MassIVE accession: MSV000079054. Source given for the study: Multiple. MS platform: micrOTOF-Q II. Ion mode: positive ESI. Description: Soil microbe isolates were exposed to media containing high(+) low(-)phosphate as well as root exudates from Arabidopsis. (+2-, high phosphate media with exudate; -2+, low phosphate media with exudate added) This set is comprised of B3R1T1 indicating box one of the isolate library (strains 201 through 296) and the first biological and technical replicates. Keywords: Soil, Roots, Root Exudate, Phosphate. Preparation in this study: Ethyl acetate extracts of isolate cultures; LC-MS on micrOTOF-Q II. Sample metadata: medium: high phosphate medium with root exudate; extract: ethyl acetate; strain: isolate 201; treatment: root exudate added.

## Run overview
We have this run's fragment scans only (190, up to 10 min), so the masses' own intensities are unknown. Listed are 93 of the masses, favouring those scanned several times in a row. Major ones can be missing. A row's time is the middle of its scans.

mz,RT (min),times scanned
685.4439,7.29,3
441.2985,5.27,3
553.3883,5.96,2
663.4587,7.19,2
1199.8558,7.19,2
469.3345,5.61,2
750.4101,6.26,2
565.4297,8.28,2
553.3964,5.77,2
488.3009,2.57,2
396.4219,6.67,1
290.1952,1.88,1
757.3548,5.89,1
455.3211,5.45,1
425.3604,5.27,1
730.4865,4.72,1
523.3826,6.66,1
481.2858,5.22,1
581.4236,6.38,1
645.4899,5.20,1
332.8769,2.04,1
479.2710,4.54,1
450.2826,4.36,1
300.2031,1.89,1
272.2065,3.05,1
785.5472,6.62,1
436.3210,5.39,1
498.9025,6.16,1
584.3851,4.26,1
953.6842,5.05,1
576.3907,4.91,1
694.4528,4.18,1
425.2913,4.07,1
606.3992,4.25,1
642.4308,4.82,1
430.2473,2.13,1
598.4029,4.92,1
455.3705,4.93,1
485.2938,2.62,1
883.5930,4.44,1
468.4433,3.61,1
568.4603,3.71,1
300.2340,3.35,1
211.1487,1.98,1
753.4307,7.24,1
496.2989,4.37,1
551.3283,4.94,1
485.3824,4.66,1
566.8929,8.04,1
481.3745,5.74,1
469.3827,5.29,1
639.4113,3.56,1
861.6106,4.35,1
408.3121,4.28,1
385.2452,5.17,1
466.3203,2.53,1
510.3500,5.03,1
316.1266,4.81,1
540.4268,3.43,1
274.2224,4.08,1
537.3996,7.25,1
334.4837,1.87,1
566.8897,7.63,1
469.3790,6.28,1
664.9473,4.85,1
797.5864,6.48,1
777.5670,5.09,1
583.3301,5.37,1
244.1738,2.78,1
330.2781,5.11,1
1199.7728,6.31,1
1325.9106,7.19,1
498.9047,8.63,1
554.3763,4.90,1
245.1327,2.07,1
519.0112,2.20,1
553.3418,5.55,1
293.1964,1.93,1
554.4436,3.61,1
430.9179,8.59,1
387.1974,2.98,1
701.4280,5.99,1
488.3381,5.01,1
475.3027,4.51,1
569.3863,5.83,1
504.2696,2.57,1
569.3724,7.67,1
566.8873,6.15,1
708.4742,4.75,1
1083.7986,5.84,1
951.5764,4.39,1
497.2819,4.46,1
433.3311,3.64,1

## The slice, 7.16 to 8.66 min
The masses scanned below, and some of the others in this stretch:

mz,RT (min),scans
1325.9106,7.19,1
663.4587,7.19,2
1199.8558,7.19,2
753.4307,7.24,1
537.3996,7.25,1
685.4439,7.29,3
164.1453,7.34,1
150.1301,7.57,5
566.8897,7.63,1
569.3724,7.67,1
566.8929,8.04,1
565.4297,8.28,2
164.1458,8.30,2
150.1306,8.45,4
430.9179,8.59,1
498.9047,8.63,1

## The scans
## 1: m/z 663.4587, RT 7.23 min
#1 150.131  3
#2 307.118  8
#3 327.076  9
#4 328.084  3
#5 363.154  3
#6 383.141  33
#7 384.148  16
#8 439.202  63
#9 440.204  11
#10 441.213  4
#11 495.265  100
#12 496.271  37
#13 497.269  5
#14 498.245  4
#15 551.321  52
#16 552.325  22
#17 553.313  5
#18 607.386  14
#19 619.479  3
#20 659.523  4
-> Likely Tris(2,4-di-tert-butylphenyl)phosphate, CC(C)(C)c1ccc(OP(=O)(Oc2ccc(C(C)(C)C)cc2C(C)(C)C)Oc2ccc(C(C)(C)C)cc2C(C)(C)C)c(C(C)(C)C)c1 (C42H63O4P, [M+H]+). Confidence 0.83.
Peak assignments:
- m/z 327.076 C18H16O4P+
- m/z 383.141 C22H24O4P+
- m/z 439.202 C26H32O4P+
- m/z 495.265 C30H40O4P+
- m/z 607.386 C38H56O4P+
Candidates for C42H63O4P [M+H]+, with the chance of each:
- Tris(2,4-di-tert-butylphenyl)phosphate, CC(C)(C)c1ccc(OP(=O)(Oc2ccc(C(C)(C)C)cc2C(C)(C)C)Oc2ccc(C(C)(C)C)cc2C(C)(C)C)c(C(C)(C)C)c1 83%
- other 17%

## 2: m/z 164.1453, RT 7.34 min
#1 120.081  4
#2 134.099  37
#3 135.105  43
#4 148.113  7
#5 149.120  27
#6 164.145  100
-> Ion C11H18N+, likely [M+H]+ of C11H17N; structure open. Confidence 0.74.
Peak assignments:
- m/z 120.081 C8H10N+
- m/z 148.113 C10H14N+
- m/z 164.145 precursor

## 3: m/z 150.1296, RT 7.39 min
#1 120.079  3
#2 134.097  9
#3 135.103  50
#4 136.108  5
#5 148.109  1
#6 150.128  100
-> Tentative composition C10H16N+. A better scan would help confirm this. Confidence 0.78.
Peak assignments:
- m/z 120.079 C8H10N+
- m/z 134.097 C9H12N+
- m/z 150.128 precursor

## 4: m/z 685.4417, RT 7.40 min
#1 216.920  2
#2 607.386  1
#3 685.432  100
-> Tentative composition C42H63NaO4P+. Another ion of the same compound would help confirm this.

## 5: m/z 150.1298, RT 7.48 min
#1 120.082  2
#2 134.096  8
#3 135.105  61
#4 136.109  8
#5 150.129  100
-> Tentative composition C10H16N+. Confidence 0.90.
Peak assignments:
- m/z 134.096 C9H12N+
- m/z 150.129 precursor

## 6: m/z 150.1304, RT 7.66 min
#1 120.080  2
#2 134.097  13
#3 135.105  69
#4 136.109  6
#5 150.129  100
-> Tentative composition C10H16N+. Confidence 0.90.
Peak assignments:
- m/z 134.097 C9H12N+
- m/z 150.129 precursor

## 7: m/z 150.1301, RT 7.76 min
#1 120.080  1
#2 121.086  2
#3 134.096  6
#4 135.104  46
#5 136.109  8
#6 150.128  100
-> Tentative composition C10H16N+. Confidence 0.90.
Peak assignments:
- m/z 134.096 C9H12N+
- m/z 150.128 precursor

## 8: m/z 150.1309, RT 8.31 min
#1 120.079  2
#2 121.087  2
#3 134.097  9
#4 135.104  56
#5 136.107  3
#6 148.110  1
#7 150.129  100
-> Tentative composition C10H16N+. Confidence 0.90.
Peak assignments:
- m/z 134.097 C9H12N+
- m/z 150.129 precursor

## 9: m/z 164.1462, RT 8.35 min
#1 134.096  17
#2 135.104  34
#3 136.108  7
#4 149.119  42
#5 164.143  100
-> Ion C11H18N+, likely [M+H]+ of C11H17N; structure open. Confidence 0.74.
Peak assignments:
- m/z 134.096 C9H12N+
- m/z 164.143 precursor

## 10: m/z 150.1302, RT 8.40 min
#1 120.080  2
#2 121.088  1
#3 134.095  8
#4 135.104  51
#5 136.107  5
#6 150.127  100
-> Tentative composition C10H16N+. Confidence 0.90.
Peak assignments:
- m/z 134.095 C9H12N+
- m/z 150.127 precursor

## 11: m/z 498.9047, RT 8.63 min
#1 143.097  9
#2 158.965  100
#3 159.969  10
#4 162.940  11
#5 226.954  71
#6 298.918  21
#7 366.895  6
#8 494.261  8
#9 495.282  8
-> Reads as salt cluster ion. Confidence 0.80.

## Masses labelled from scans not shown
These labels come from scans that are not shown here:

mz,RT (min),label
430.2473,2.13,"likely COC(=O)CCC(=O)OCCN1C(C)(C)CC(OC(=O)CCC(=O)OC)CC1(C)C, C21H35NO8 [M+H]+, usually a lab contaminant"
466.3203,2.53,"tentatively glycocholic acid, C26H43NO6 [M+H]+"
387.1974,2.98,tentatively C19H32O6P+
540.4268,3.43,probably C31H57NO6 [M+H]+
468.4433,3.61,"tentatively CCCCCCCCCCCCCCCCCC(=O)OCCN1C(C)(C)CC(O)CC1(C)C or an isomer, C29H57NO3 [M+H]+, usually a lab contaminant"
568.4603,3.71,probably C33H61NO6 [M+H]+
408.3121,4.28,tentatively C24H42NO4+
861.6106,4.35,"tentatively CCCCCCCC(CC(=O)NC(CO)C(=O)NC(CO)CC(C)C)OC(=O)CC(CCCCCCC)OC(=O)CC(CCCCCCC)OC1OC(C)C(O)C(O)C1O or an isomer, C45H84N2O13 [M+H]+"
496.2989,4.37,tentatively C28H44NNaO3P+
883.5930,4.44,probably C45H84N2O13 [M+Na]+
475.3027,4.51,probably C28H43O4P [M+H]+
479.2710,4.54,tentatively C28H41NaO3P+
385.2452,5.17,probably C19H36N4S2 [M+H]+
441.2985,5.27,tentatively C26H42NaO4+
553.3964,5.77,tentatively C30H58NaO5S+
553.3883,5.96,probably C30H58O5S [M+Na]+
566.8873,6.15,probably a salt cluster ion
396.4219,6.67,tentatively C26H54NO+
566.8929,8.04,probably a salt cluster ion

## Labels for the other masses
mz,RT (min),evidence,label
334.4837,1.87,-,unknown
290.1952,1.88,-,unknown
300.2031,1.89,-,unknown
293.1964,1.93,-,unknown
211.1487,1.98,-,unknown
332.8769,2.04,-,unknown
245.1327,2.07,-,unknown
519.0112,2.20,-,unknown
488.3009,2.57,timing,probably [M+Na]+ of the molecule that gives 466.3203 (tentatively glycocholic acid)
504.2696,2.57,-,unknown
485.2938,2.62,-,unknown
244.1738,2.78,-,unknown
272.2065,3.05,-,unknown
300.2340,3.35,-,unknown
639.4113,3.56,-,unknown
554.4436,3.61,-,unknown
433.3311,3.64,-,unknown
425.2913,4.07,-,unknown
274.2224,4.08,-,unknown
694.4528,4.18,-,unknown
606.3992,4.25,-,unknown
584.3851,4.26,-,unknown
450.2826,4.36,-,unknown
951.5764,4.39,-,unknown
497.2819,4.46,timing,probably [M+Na]+ of the molecule that gives 475.3027 (C28H43O4P)
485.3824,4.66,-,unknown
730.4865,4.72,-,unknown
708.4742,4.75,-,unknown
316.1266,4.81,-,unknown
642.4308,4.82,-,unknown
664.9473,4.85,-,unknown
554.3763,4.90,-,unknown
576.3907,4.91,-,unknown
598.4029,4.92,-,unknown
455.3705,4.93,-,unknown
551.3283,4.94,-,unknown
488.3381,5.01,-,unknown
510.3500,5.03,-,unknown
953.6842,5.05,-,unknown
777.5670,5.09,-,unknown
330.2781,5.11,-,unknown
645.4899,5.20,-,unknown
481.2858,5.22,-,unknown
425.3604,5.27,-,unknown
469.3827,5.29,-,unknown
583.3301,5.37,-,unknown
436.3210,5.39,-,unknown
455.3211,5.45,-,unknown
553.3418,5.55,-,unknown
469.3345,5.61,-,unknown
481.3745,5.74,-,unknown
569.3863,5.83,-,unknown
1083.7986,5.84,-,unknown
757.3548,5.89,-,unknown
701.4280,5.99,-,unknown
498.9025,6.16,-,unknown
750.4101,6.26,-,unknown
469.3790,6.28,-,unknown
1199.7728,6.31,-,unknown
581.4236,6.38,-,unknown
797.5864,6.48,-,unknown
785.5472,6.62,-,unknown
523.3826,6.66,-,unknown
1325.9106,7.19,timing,"probably [2M+H]+ of the molecule that gives 663.4587 (likely Tris(2,4-di-tert-butylphenyl)phosphate), usually a lab contaminant"
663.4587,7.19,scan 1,"likely Tris(2,4-di-tert-butylphenyl)phosphate, C42H63O4P [M+H]+, usually a lab contaminant"
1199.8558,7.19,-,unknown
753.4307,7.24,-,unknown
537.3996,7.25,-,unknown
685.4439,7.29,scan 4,tentatively C42H63NaO4P+
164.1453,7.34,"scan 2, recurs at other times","probably C11H17N [M+H]+ (perhaps background, or a peak's tail)"
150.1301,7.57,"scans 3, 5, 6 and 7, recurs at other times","tentatively C10H16N+ (perhaps background, or a peak's tail)"
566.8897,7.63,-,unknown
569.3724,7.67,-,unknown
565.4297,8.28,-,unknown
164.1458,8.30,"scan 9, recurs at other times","probably C11H17N [M+H]+ (perhaps background, or a peak's tail)"
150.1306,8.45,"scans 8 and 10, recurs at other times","tentatively C10H16N+ (perhaps background, or a peak's tail)"
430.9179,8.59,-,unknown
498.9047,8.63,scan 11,probably a salt cluster ion

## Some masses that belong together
- At 2.53 min, 2 masses probably come from one molecule, tentatively glycocholic acid (C26H43NO6): 466.3203 [M+H]+ and 488.3009 [M+Na]+.
- At 4.51 min, 2 masses probably come from one molecule, C28H43O4P: 475.3027 [M+H]+ and 497.2819 [M+Na]+.
- At 7.19 min, 2 masses probably come from one molecule, likely Tris(2,4-di-tert-butylphenyl)phosphate (C42H63O4P), usually a lab contaminant: 663.4587 [M+H]+ and 1325.9106 [2M+H]+.